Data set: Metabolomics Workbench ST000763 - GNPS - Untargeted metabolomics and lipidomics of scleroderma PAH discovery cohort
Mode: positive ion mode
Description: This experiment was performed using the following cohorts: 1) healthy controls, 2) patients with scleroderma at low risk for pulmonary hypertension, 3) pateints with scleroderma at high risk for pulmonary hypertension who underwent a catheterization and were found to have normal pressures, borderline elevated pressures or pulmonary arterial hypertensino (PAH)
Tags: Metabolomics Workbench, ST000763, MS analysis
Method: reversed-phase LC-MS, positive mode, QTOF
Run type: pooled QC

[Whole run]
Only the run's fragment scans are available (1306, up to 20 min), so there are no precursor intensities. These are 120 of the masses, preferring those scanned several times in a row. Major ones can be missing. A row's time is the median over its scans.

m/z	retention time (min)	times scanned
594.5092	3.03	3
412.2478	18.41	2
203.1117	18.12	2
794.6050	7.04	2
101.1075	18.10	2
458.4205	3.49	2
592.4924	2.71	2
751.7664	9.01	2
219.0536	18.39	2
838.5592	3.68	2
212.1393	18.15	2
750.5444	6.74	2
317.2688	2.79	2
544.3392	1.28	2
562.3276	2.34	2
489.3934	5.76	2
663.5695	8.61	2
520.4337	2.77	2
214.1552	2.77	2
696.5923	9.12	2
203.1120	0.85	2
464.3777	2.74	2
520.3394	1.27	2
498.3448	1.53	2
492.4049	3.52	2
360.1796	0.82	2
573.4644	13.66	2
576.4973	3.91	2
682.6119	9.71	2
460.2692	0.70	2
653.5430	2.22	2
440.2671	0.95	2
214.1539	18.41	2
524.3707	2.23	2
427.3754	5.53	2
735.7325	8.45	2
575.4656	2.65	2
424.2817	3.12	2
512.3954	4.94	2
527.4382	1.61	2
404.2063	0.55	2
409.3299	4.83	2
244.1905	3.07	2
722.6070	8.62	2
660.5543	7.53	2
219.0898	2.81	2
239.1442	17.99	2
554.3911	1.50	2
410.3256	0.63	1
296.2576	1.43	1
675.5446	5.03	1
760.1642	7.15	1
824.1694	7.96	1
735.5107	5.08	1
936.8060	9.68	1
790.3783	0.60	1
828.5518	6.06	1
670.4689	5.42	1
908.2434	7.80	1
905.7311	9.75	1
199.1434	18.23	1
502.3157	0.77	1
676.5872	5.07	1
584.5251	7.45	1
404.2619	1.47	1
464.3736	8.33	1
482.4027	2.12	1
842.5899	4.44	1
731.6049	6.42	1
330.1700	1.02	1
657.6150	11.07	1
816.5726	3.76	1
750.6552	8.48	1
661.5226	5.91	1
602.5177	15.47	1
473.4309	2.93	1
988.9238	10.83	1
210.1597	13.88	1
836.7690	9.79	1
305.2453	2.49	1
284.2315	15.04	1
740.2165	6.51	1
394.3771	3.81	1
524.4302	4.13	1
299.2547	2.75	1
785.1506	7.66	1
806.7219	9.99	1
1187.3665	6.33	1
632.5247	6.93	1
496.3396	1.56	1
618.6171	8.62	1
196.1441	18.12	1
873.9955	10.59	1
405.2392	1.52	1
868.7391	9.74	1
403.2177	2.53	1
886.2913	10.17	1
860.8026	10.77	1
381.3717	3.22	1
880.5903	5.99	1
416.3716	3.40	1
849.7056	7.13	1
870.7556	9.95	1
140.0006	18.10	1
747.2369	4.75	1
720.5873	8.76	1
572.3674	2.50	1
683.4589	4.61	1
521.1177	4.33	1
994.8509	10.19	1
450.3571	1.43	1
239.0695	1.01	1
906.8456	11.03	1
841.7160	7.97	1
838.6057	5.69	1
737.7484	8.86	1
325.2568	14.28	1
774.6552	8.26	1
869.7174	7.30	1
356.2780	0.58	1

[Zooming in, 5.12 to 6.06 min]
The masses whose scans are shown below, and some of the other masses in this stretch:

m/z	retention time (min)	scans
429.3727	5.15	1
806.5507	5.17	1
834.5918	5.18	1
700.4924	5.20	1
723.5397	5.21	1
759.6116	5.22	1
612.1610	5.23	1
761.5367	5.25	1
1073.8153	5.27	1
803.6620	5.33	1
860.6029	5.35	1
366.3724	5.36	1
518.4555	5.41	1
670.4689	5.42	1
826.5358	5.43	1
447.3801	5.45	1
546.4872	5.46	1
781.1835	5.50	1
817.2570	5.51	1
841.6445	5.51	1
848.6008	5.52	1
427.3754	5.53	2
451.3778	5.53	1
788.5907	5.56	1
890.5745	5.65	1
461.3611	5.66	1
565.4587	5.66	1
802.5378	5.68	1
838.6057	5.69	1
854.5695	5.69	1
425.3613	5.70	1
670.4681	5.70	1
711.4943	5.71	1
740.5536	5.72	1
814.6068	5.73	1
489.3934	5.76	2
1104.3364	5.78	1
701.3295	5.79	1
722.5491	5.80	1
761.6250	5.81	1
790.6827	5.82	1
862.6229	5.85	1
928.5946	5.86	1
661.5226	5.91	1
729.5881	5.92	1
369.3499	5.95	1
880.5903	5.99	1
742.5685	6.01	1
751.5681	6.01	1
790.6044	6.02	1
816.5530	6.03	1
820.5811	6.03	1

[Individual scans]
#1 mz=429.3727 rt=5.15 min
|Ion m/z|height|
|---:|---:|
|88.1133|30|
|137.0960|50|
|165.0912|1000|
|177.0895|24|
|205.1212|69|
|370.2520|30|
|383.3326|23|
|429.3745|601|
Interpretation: The ion is C29H49O2+. This scan alone may not settle the call.
Fragment ions: 137.0960 C9H13O+ | 165.0912 C10H13O2+ | 429.3745 precursor

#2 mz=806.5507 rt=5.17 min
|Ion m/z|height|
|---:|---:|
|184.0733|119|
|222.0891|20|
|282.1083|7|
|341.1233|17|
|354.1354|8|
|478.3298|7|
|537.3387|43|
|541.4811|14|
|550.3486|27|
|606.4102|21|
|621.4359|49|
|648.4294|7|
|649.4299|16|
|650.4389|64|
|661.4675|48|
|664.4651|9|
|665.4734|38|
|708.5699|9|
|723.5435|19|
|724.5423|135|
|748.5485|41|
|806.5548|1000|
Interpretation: Best ion formula, uncertain: C42H81NO11P+.
Fragment ions: 184.0733 C5H15NO4P+ | 222.0891 C8H17NO4P+ | 341.1233 C16H21O8+ | 354.1354 C20H20NO5+ | 478.3298 C24H49NO6P+ | 541.4811 C33H65O5+ | 550.3486 C27H53NO8P+ | 606.4102 C31H61NO8P+ | 650.4389 C33H65NO9P+ | 665.4734 C35H70O9P+ | 748.5485 C40H79NO9P+ loss of C2H2O2 | 806.5548 precursor

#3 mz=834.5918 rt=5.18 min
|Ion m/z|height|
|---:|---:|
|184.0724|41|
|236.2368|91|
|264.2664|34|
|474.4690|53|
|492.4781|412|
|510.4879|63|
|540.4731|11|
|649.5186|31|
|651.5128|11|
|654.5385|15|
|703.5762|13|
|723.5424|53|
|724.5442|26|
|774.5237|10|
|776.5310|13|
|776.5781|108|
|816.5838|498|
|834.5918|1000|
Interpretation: A weak lead: Hex2Cer 32:1;O2, C44H83NO13, [M+H]+.
Fragment ions: 236.2368 C16H30N+ | 474.4690 C32H60NO+ | 492.4781 C32H62NO2+ | 510.4879 C32H64NO3+ | 723.5424 C42H75O9+ | 816.5838 C44H82NO12+ loss of H2O | 834.5918 precursor

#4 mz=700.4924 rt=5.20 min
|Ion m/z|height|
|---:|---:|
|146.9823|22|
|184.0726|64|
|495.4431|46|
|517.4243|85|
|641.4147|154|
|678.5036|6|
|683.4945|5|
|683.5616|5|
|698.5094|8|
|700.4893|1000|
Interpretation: A weak lead: PC 28:0, C36H72NO8P, [M+Na]+.
Fragment ions: 146.9823 C2H5NaO4P+ | 495.4431 C31H59O4+ | 641.4147 C33H63NaO8P+ loss of C3H9N | 700.4893 precursor

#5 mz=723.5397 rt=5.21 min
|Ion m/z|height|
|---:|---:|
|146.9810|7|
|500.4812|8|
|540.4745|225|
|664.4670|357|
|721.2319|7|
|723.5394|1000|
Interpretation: A weak lead: SM 34:2;O2, C39H77N2O6P, [M+Na]+.
Fragment ions: 540.4745 C34H63NNaO2+ | 664.4670 C36H68NNaO6P+ loss of C3H9N | 723.5394 precursor

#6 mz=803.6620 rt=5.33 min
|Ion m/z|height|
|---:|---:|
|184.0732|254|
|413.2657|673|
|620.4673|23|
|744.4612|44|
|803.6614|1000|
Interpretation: Best ion formula, uncertain: C45H92N2O7P+.

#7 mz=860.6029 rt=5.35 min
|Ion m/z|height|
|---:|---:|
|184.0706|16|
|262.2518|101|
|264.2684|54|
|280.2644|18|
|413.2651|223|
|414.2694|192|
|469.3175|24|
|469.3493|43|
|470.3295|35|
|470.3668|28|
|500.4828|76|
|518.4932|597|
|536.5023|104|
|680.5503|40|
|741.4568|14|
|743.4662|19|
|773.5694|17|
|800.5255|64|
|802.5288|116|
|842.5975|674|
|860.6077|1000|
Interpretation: A weak lead: Hex2Cer 34:2;O2, C46H85NO13, [M+H]+.
Fragment ions: 262.2518 C18H32N+ | 264.2684 C18H34N+ | 414.2694 C18H40NO9+ | 469.3493 C34H45O+ | 470.3295 C29H44NO4+ | 500.4828 C34H62NO+ | 518.4932 C34H64NO2+ | 536.5023 C34H66NO3+ | 680.5503 C40H74NO7+ | 802.5288 C42H76NO13+ loss of C4H10 | 842.5975 C46H84NO12+ loss of H2O | 860.6077 precursor

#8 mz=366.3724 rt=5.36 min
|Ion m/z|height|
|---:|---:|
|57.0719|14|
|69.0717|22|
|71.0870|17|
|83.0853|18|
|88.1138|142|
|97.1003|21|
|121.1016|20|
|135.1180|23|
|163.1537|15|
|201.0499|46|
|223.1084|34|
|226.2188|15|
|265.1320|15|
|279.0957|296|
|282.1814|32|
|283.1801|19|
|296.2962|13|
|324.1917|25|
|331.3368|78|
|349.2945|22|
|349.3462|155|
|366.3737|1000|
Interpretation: Best ion formula, uncertain: C24H48NO+.

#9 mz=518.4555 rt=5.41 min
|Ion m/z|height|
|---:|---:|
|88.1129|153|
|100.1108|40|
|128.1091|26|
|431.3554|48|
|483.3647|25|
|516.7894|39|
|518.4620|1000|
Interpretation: Tentative formulas, best first: C33H60NO3+, score 0.33. By mass alone: 88.1129 C5H14N+.

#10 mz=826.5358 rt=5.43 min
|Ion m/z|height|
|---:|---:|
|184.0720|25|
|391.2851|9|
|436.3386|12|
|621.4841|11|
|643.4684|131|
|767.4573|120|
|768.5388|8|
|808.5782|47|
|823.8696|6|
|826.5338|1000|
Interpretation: Likely formula C46H78NO8P ([M+Na]+, ion C46H78NNaO8P+).

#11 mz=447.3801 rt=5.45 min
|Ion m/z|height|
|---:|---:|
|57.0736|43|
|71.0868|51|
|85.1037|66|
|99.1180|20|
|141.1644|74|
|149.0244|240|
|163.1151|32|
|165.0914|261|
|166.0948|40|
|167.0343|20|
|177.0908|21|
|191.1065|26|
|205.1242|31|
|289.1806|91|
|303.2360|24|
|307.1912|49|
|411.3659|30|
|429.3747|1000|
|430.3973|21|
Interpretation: Tentative formulas, best first: C29H51O3+, score 0.38. By mass alone: 141.1644 C10H21+.

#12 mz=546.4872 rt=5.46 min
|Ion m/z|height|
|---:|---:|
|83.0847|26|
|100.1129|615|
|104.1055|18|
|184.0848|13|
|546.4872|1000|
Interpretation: Tentative formulas, best first: C35H64NO3+, score 0.71. Top candidate: [M+H]+ of C35H63NO3. Assuming C35H64NO3+: peaks explained: 100.1129 C6H14N+, 83.0847 C6H11+.

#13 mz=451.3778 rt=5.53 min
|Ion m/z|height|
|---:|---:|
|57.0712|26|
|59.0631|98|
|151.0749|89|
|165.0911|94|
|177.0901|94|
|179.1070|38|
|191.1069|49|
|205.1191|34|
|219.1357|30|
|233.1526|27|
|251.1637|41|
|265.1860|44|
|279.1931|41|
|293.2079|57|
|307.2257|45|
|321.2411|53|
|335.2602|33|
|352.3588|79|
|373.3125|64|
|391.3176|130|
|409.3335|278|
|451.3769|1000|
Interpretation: Best ion formula, uncertain: C28H51O4+. This scan alone may not settle the call.
Fragment ions: 151.0749 C9H11O2+ | 165.0911 C10H13O2+ | 177.0901 C11H13O2+ | 179.1070 C11H15O2+ | 191.1069 C12H15O2+ | 233.1526 C15H21O2+ | 251.1637 C15H23O3+ | 307.2257 C19H31O3+ | 321.2411 C20H33O3+ | 335.2602 C21H35O3+ | 373.3125 C25H41O2+ | 409.3335 C25H45O4+ loss of C3H6 | 451.3769 precursor

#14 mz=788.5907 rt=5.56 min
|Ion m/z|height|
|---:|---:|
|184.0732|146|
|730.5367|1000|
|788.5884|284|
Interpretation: Best ion formula, uncertain: C42H83N3O8P+.
Fragment ions: 184.0732 C5H15NO4P+ | 730.5367 C40H77NO8P+ loss of C2H6N2 | 788.5884 precursor
Possible structures for C42H82N3O8P [M+H]+ (probability): CCCCCCCCCCCCCCCC(=O)OCC(COP(=O)([O-])OCC[N+](C)(C)C)OC(=O)CCCCCCCCCCCCC1(CCCC)N=N1 0.14 | CCCCCCCCCCCCCCCCCC(=O)OCC(COP(=O)([O-])OCC[N+](C)(C)C)OC(=O)CCCCCCCCCCC1(CCCC)N=N1 0.05 | CCCCCCCCCCCCCCCCCC(=O)OCC(COP(=O)([O-])OCC[N+](C)(C)C)OC(=O)CCCCC1(CCCCCCCCCC)N=N1 0.03 | something else 0.78

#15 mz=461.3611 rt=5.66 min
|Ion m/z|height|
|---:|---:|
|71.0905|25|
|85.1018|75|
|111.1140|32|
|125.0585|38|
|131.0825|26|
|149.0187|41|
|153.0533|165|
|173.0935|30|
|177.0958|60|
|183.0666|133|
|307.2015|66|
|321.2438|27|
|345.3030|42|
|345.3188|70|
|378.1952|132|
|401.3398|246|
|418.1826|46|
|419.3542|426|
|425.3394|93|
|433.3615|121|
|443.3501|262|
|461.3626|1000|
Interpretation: Best ion formula, uncertain: C29H49O4+.
Fragment ions: 85.1018 C6H13+ | 183.0666 C9H11O4+ | 321.2438 C20H33O3+ | 401.3398 C27H45O2+ loss of C2H4O2 | 419.3542 C27H47O3+ loss of C2H2O | 425.3394 C29H45O2+ loss of 2 H2O | 443.3501 C29H47O3+ loss of H2O | 461.3626 precursor

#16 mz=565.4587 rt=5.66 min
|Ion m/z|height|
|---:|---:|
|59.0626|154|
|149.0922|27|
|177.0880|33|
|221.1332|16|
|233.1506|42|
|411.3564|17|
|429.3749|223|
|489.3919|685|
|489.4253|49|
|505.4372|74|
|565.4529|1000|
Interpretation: Tentative formulas, best first: C33H61N2O5+, score 0.34. Neutral losses: C2H4O2 to 505.4372.

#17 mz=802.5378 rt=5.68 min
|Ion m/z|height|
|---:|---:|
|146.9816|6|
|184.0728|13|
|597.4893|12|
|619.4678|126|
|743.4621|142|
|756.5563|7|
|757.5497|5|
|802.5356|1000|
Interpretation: Probably PC 36:5, C44H78NO8P, as [M+Na]+.
Fragment ions: 743.4621 C41H69NaO8P+ loss of C3H9N | 802.5356 precursor

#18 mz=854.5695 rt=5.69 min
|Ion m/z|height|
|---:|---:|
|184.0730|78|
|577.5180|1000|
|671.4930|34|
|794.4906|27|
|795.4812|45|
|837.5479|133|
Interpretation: A weak lead: PI 34:1, C43H81O13P, [M+NH4]+.
Fragment ions: 184.0730 C5H15NO4P+ | 577.5180 C37H69O4+ | 837.5479 C43H82O13P+ loss of NH3

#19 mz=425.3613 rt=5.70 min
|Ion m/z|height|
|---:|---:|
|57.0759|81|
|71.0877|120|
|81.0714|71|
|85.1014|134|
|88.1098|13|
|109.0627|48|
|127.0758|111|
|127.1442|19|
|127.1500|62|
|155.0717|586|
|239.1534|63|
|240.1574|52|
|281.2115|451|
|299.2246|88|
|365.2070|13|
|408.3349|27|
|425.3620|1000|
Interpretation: Best ion formula, uncertain: C26H49O4+. This spectrum alone may not be enough to confirm it.

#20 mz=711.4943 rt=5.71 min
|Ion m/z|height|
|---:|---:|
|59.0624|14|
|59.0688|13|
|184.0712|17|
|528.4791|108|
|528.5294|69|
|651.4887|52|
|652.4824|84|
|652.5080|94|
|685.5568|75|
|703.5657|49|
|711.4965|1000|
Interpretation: Best ion formula, uncertain: C42H67N2O7+. Another ion of the same compound would help confirm this.

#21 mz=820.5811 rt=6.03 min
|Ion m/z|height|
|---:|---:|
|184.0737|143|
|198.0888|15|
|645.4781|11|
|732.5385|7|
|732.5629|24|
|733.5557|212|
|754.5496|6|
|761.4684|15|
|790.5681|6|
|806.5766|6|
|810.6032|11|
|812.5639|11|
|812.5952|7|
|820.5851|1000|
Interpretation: Best ion formula, uncertain: C47H83NO8P+. This scan alone may not settle the call.
Fragment ions: 184.0737 C5H15NO4P+ | 198.0888 C6H17NO4P+ | 733.5557 C44H78O6P+ loss of C3H5NO2 | 820.5851 precursor

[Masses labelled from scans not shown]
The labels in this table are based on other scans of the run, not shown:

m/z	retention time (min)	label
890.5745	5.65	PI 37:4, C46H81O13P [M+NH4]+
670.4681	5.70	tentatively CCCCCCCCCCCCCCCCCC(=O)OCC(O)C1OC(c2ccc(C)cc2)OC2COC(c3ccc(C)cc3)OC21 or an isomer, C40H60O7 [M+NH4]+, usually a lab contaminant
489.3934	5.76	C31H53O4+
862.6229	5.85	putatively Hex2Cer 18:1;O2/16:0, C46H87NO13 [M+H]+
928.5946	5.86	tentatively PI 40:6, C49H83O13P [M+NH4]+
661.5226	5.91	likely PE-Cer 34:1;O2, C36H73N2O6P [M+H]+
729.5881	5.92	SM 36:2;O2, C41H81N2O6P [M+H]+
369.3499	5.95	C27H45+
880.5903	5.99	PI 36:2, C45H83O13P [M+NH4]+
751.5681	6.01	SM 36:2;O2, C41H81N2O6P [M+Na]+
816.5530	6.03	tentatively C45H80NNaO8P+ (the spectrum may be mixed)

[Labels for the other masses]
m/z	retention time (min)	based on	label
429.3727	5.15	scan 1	probably C29H49O2+
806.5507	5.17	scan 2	tentatively C42H81NO11P+
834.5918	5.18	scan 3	tentatively Hex2Cer 32:1;O2, C44H83NO13 [M+H]+
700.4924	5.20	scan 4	tentatively PC 28:0, C36H72NO8P [M+Na]+
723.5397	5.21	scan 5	tentatively SM 34:2;O2, C39H77N2O6P [M+Na]+
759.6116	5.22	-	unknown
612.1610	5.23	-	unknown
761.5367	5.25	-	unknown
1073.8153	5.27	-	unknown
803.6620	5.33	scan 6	tentatively C45H92N2O7P+
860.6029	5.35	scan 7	tentatively Hex2Cer 34:2;O2, C46H85NO13 [M+H]+
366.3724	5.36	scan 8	tentatively C24H48NO+
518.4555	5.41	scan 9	unknown
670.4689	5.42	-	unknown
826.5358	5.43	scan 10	probably C46H78NO8P [M+Na]+
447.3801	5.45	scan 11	unknown
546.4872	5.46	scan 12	unknown
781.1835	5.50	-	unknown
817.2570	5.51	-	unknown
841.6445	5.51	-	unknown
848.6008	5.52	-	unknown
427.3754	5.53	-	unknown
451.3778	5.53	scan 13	tentatively C28H51O4+
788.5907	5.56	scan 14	tentatively C42H83N3O8P+
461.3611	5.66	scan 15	tentatively C29H49O4+
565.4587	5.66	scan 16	unknown
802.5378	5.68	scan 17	likely PC 36:5, C44H78NO8P [M+Na]+
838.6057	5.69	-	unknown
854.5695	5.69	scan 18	tentatively PI 34:1, C43H81O13P [M+NH4]+
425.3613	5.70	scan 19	tentatively C26H49O4+
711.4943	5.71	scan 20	tentatively C42H67N2O7+
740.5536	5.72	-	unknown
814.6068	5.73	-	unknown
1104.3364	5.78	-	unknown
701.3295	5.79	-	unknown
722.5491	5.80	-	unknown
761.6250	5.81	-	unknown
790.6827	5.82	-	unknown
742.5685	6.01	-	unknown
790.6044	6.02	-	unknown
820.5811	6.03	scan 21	tentatively C47H83NO8P+